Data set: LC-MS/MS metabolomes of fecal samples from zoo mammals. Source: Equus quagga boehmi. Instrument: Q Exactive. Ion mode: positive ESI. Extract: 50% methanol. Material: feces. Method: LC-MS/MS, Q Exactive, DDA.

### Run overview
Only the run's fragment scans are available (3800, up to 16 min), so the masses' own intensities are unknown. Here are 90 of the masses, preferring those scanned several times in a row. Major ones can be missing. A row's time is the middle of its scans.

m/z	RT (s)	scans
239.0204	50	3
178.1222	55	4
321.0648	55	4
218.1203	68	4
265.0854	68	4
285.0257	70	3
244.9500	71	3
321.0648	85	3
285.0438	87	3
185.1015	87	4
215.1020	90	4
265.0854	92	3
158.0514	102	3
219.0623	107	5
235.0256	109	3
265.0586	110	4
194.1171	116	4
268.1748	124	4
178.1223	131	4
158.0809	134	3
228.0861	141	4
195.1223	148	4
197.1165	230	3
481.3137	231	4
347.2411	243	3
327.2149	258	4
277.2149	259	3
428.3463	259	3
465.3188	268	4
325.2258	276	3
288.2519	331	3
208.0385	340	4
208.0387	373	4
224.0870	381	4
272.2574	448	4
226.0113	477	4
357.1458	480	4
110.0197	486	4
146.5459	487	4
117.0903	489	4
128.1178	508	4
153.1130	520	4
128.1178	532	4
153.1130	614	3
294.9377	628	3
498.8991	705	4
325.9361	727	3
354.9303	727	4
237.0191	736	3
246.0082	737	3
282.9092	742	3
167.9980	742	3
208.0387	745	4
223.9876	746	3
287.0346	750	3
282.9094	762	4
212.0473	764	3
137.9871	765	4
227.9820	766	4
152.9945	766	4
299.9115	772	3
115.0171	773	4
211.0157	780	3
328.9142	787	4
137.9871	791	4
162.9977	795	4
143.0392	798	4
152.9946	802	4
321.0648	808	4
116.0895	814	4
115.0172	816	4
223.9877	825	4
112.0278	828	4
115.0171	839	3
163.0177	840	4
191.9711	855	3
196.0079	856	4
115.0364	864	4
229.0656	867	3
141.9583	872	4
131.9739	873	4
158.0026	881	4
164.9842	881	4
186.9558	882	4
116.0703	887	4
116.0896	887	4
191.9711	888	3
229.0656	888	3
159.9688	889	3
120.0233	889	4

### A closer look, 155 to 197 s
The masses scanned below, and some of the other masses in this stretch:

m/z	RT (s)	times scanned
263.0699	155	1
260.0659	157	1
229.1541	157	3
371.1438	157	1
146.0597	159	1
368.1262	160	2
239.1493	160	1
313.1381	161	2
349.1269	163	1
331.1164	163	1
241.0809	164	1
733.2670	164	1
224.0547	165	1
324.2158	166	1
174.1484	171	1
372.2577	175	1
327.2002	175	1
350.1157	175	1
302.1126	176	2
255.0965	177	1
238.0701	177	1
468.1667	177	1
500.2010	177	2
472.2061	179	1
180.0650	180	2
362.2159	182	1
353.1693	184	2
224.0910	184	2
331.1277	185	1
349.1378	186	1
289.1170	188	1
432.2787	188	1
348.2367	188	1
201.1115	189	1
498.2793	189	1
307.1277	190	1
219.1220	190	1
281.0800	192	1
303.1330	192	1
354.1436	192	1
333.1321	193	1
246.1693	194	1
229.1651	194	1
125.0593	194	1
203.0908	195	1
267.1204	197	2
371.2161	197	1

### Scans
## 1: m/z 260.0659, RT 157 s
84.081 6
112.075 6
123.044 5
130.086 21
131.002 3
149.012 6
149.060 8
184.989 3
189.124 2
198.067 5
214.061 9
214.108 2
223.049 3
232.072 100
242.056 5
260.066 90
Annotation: Best ion formula, uncertain: C12H10N3O4+.
Assigned peaks:
- 123.044 C7H7O2+
- 149.060 C9H9O2+
- 198.067 C11H8N3O+ (loss of CH2O3)
- 214.061 C11H8N3O2+ (loss of CH2O2)
- 232.072 C11H10N3O3+ (loss of CO)
- 242.056 C12H8N3O3+ (loss of H2O)
- 260.066 C12H10N3O4+ (precursor)

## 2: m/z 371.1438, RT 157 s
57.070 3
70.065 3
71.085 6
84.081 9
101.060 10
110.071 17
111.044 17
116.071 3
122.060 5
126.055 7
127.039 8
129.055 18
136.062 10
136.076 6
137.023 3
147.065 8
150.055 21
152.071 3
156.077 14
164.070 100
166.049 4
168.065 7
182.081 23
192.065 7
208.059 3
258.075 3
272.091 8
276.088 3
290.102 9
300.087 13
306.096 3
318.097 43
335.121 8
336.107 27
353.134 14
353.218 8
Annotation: Composition C16H23N2O8+; not identified further.
Assigned peaks:
- 71.085 C5H11+
- 84.081 C5H10N+
- 101.060 C5H9O2+
- 111.044 C6H7O2+
- 122.060 C7H8NO+
- 126.055 C6H8NO2+
- 127.039 C6H7O3+
- 129.055 C6H9O3+
- 136.076 C8H10NO+
- 147.065 C6H11O4+
- 150.055 C8H8NO2+
- 164.070 C9H10NO2+
- 168.065 C8H10NO3+
- 182.081 C9H12NO3+
- 192.065 C10H10NO3+
- 272.091 C15H14NO4+
- 290.102 C15H16NO5+
- 300.087 C16H14NO5+
- 318.097 C16H16NO6+ (loss of 2 H2O + NH3)
- 336.107 C16H18NO7+ (loss of H2O + NH3)
- 353.134 C16H21N2O7+ (loss of H2O)

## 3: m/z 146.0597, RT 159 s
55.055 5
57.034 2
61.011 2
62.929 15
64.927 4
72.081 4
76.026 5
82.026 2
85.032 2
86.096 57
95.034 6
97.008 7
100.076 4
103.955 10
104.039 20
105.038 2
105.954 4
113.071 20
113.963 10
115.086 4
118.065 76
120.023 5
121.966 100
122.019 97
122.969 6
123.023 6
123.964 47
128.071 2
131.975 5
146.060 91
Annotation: Best ion formula, uncertain: C9H8NO+. Some main peaks are unassigned, so the spectrum may be mixed.

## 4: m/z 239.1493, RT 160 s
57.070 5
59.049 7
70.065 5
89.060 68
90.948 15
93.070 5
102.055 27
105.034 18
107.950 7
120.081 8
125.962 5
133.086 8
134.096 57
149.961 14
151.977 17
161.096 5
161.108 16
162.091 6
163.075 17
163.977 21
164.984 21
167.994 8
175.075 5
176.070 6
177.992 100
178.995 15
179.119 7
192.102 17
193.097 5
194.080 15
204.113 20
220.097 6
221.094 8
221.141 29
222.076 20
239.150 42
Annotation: Best ion formula, uncertain: C11H19N4O2+. The call may need more than this one scan.

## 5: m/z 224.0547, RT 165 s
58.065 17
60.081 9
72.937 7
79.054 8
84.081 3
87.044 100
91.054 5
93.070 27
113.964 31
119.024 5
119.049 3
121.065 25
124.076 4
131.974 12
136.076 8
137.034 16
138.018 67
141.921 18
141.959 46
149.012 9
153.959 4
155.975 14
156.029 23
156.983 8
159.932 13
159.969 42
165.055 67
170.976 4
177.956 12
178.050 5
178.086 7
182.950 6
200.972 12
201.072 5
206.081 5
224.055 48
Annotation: Best ion formula, uncertain: C10H10NO5+. This ion alone may not settle the call.
Assigned peaks:
- 79.054 C6H7+
- 87.044 C4H7O2+
- 91.054 C7H7+
- 93.070 C7H9+
- 121.065 C8H9O+
- 124.076 C7H10NO+ (loss of C3O4)
- 136.076 C8H10NO+ (loss of C2O4)
- 138.018 C6H4NO3+ (loss of C4H6O2)
- 156.029 C6H6NO4+ (loss of C4H4O)
- 165.055 C9H9O3+ (loss of CHNO2)
- 178.050 C9H8NO3+ (loss of CH2O2)
- 224.055 C10H10NO5+ (precursor)

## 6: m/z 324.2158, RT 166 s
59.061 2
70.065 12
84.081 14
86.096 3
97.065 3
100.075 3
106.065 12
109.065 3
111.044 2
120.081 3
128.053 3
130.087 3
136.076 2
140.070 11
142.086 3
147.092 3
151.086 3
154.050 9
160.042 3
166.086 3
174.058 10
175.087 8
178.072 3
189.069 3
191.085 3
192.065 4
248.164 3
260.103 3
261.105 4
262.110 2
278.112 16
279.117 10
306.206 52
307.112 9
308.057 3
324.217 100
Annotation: Likely formula C18H29NO4 ([M+H]+, ion C18H30NO4+).
Assigned peaks:
- 70.065 C4H8N+
- 84.081 C5H10N+
- 86.096 C5H12N+
- 97.065 C6H9O+
- 100.075 C5H10NO+
- 106.065 C7H8N+
- 109.065 C7H9O+
- 111.044 C6H7O2+
- 120.081 C8H10N+
- 130.087 C6H12NO2+
- 136.076 C8H10NO+
- 140.070 C7H10NO2+
- 142.086 C7H12NO2+
- 154.050 C7H8NO3+
- 166.086 C9H12NO2+
- 248.164 C15H22NO2+ (loss of C3H8O2)
- 306.206 C18H28NO3+ (loss of H2O)
- 324.217 C18H30NO4+ (precursor)

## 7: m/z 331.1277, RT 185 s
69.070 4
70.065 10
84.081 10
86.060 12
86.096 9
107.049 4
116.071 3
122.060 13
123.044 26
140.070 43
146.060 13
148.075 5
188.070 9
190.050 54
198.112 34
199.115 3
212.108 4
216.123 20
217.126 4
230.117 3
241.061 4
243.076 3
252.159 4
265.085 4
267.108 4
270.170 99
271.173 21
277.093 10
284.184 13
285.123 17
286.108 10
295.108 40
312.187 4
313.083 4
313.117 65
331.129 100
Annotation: Best ion formula, uncertain: C17H19N2O5+.
Assigned peaks:
- 69.070 C5H9+
- 70.065 C4H8N+
- 84.081 C5H10N+
- 86.060 C4H8NO+
- 86.096 C5H12N+
- 107.049 C7H7O+
- 122.060 C7H8NO+
- 123.044 C7H7O2+
- 140.070 C7H10NO2+
- 146.060 C9H8NO+
- 148.075 C9H10NO+
- 188.070 C11H10NO2+
- 190.050 C10H8NO3+
- 285.123 C16H17N2O3+ (loss of CH2O2)
- 286.108 C16H16NO4+ (loss of CH3NO)
- 295.108 C17H15N2O3+ (loss of 2 H2O)
- 313.117 C17H17N2O4+ (loss of H2O)
- 331.129 C17H19N2O5+ (precursor)

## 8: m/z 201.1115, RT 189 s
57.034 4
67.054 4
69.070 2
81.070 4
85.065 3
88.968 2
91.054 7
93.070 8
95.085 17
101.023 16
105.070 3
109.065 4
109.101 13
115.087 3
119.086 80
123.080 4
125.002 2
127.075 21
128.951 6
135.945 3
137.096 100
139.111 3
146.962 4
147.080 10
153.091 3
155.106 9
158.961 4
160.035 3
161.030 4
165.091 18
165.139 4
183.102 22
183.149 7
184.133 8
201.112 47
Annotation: Composition C10H17O4+; not identified further.
Assigned peaks:
- 91.054 C7H7+
- 93.070 C7H9+
- 95.085 C7H11+
- 101.023 C4H5O3+
- 109.101 C8H13+ (loss of C2H4O4)
- 119.086 C9H11+
- 127.075 C7H11O2+ (loss of C3H6O2)
- 137.096 C9H13O+ (loss of CH2O2 + H2O)
- 147.080 C10H11O+ (loss of 3 H2O)
- 155.106 C9H15O2+ (loss of CH2O2)
- 165.091 C10H13O2+ (loss of 2 H2O)
- 183.102 C10H15O3+ (loss of H2O)
- 201.112 C10H17O4+ (precursor)

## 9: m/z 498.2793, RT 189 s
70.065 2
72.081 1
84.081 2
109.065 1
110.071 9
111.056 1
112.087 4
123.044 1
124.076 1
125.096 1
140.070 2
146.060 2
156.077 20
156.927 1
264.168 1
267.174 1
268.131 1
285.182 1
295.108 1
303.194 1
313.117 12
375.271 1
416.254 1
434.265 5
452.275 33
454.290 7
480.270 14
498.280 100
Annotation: Best ion formula, uncertain: C24H40N3O8+. Likely class: Carboxylic acids and derivatives.
Assigned peaks:
- 70.065 C4H8N+
- 84.081 C5H10N+
- 110.071 C5H8N3+
- 112.087 C5H10N3+
- 140.070 C7H10NO2+
- 146.060 C9H8NO+
- 156.077 C6H10N3O2+
- 416.254 C23H34N3O4+
- 434.265 C23H36N3O5+ (loss of CH2O2 + H2O)
- 452.275 C23H38N3O6+ (loss of CH2O2)
- 454.290 C23H40N3O6+ (loss of CO2)
- 480.270 C24H38N3O7+ (loss of H2O)
- 498.280 C24H40N3O8+ (precursor)

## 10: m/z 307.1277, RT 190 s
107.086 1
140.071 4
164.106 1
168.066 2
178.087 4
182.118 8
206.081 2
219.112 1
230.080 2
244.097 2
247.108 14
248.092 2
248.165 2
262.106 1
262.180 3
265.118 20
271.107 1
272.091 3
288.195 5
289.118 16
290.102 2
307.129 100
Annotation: Likely formula C15H18N2O5 ([M+H]+, ion C15H19N2O5+).
Assigned peaks:
- 107.086 C8H11+
- 140.071 C7H10NO2+
- 164.106 C10H14NO+
- 168.066 C8H10NO3+
- 178.087 C10H12NO2+
- 182.118 C10H16NO2+
- 206.081 C11H12NO3+
- 219.112 C12H15N2O2+ (loss of C3H4O3)
- 230.080 C13H12NO3+ (loss of C2H7NO2)
- 244.097 C14H14NO3+ (loss of CH5NO2)
- 247.108 C13H15N2O3+ (loss of C2H4O2)
- 248.092 C13H14NO4+ (loss of C2H5NO)
- 262.106 C14H16NO4+ (loss of CH3NO)
- 265.118 C13H17N2O4+ (loss of C2H2O)
- 271.107 C15H15N2O3+ (loss of 2 H2O)
- 272.091 C15H14NO4+ (loss of H2O + NH3)
- 289.118 C15H17N2O4+ (loss of H2O)
- 290.102 C15H16NO5+ (loss of NH3)
- 307.129 C15H19N2O5+ (precursor)

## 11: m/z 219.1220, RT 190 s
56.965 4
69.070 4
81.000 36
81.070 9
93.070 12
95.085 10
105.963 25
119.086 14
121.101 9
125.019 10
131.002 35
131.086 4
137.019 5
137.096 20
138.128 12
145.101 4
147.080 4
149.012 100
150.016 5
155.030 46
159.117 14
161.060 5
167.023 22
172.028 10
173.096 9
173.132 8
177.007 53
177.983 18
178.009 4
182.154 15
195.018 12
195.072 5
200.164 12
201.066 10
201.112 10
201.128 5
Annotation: Best ion formula, uncertain: C10H19O5+. Some main peaks are unassigned, so the spectrum may be mixed.

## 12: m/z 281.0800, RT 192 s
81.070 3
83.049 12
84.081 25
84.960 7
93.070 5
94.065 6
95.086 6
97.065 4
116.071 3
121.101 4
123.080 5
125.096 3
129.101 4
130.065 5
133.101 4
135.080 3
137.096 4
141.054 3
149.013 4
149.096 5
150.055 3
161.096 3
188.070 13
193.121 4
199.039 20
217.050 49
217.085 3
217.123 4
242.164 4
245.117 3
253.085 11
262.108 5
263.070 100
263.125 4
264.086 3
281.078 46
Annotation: Formula only (level 4): ion C17H13O4+; adduct uncertain.
Assigned peaks:
- 83.049 C5H7O+
- 199.039 C12H7O3+ (loss of C5H6O)
- 217.050 C12H9O4+ (loss of C5H4)
- 253.085 C16H13O3+ (loss of CO)
- 263.070 C17H11O3+ (loss of H2O)
- 281.078 C17H13O4+ (precursor)

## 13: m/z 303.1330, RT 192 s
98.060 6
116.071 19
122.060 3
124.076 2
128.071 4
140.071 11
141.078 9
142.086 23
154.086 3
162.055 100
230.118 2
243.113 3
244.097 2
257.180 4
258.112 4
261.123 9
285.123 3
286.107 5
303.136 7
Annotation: Likely formula C16H18N2O4 ([M+H]+, ion C16H19N2O4+).
Assigned peaks:
- 98.060 C5H8NO+
- 116.071 C5H10NO2+
- 128.071 C6H10NO2+
- 140.071 C7H10NO2+
- 142.086 C7H12NO2+
- 162.055 C9H8NO2+
- 261.123 C14H17N2O3+ (loss of C2H2O)
- 286.107 C16H16NO4+ (loss of NH3)
- 303.136 C16H19N2O4+ (precursor)

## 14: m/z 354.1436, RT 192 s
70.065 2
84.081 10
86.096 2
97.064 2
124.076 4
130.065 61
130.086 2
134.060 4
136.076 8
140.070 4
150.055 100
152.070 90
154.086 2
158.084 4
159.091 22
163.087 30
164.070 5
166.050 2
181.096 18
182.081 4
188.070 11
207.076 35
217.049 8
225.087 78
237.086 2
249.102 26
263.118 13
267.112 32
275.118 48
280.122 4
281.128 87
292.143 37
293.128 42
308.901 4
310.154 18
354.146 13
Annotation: Tentatively Cc1ncc(CO)c(C2NC(C(=O)O)Cc3c2[nH]c2ccccc32)c1O (C19H19N3O4, [M+H]+).
Assigned peaks:
- 84.081 C5H10N+
- 130.065 C9H8N+
- 134.060 C8H8NO+
- 136.076 C8H10NO+
- 150.055 C8H8NO2+
- 152.070 C8H10NO2+
- 159.091 C10H11N2+
- 163.087 C9H11N2O+
- 164.070 C9H10NO2+
- 181.096 C9H13N2O2+
- 188.070 C11H10NO2+
- 207.076 C10H11N2O3+
- 217.049 C12H9O4+
- 225.087 C10H13N2O4+
- 249.102 C16H13N2O+
- 263.118 C17H15N2O+ (loss of C2H5NO3)
- 267.112 C16H15N2O2+ (loss of C3H5NO2)
- 275.118 C18H15N2O+ (loss of CH5NO3)
- 281.128 C17H17N2O2+ (loss of C2H3NO2)
- 293.128 C18H17N2O2+ (loss of CH3NO2)
- 310.154 C18H20N3O2+ (loss of CO2)
- 354.146 C19H20N3O4+ (precursor)
Ranked candidates for C19H19N3O4 [M+H]+:
- 0.51 Cc1ncc(CO)c(C2NC(C(=O)O)Cc3c2[nH]c2ccccc32)c1O
- 0.49 other

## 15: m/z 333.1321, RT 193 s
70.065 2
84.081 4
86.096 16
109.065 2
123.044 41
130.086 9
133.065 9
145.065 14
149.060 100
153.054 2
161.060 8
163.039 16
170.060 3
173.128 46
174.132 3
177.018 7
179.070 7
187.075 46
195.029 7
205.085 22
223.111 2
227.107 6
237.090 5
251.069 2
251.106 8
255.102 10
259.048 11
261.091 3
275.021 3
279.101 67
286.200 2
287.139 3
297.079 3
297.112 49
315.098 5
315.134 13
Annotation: Losses from the precursor: 2 H2O to 297.112, 3 H2O to 279.101, C6H10O4 to 187.075. By mass alone: 173.128 C8H17N2O2+, 130.086 C6H12NO2+, 123.044 C7H7O2+, 86.096 C5H12N+. Possible markers: 86.096 (leucine or isoleucine immonium). Formula: undetermined. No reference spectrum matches.

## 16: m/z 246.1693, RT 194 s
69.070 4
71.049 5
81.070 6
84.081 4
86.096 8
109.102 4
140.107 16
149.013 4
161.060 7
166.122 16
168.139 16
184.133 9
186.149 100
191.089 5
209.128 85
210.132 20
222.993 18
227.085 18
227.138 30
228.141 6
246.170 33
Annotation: Composition C12H24NO4+; not identified further.

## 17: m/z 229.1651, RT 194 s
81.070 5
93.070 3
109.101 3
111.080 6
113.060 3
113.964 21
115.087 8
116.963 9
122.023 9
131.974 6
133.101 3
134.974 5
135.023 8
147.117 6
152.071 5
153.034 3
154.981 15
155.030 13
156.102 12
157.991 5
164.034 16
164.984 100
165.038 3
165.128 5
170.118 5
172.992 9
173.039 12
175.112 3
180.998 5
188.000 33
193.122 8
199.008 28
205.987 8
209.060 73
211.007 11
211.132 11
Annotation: Best ion formula, uncertain: C10H21N4O2+. The call may need more than this one scan. Some main peaks are unassigned, so the spectrum may be mixed.

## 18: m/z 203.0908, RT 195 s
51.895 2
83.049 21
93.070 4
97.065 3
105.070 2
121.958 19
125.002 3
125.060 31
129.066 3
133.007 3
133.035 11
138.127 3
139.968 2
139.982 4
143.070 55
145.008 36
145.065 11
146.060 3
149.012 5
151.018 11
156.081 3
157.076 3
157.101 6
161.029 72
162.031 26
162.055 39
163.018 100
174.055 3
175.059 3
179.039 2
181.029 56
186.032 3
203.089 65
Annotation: Losses from the precursor: C2H4O2 to 143.070. By mass alone: 157.101 C12H13+, 143.070 C7H11O3+, 125.060 C7H9O2+, 83.049 C5H7O+. Formula: undetermined. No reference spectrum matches.

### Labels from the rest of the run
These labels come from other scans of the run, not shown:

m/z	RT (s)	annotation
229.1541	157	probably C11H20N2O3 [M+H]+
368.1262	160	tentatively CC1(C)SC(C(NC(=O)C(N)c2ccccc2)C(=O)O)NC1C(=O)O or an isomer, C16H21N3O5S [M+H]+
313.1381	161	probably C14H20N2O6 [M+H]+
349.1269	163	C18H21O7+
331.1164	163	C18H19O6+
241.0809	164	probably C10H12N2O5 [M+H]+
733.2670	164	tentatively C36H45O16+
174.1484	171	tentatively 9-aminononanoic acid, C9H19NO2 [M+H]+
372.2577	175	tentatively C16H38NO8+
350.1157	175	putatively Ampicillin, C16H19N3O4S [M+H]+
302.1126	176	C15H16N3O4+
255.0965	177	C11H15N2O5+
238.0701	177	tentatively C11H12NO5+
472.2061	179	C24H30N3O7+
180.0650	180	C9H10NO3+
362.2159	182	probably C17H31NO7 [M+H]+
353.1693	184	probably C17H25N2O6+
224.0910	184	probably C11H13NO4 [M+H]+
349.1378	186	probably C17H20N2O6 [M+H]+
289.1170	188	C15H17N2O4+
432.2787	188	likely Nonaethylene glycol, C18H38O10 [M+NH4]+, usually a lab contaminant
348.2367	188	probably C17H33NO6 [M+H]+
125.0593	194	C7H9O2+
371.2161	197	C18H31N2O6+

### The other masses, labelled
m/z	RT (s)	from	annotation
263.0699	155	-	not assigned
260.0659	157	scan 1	tentatively C12H10N3O4+
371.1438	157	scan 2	C16H23N2O8+
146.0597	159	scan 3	tentatively C9H8NO+ (the spectrum may be mixed)
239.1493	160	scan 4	tentatively C11H19N4O2+
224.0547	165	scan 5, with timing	probably [M+H-NH3]+ of the molecule that gives 241.0809 (C10H12N2O5)
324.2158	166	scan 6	probably C18H29NO4 [M+H]+
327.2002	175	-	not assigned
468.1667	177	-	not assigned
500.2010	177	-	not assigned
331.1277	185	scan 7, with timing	probably [M+H-H2O]+ of the molecule that gives 349.1378 (C17H20N2O6)
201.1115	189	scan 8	C10H17O4+
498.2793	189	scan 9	tentatively C24H40N3O8+
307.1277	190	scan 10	probably C15H18N2O5 [M+H]+
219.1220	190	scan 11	tentatively C10H19O5+ (the spectrum may be mixed)
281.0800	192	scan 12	C17H13O4+
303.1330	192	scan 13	probably C16H18N2O4 [M+H]+
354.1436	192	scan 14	tentatively Cc1ncc(CO)c(C2NC(C(=O)O)Cc3c2[nH]c2ccccc32)c1O, C19H19N3O4 [M+H]+
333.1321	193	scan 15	not assigned
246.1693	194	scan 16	probably C12H24NO4+
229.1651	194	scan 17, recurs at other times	tentatively C10H21N4O2+ (the spectrum may be mixed) (perhaps background, or a peak's tail)
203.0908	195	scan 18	not assigned
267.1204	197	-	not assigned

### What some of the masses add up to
- At 164 s, 2 masses probably come from one molecule, C10H12N2O5: 241.0809 [M+H]+ and 224.0547 [M+H-NH3]+.
- At 186 s, 2 masses probably come from one molecule, C17H20N2O6: 349.1378 [M+H]+ and 331.1277 [M+H-H2O]+.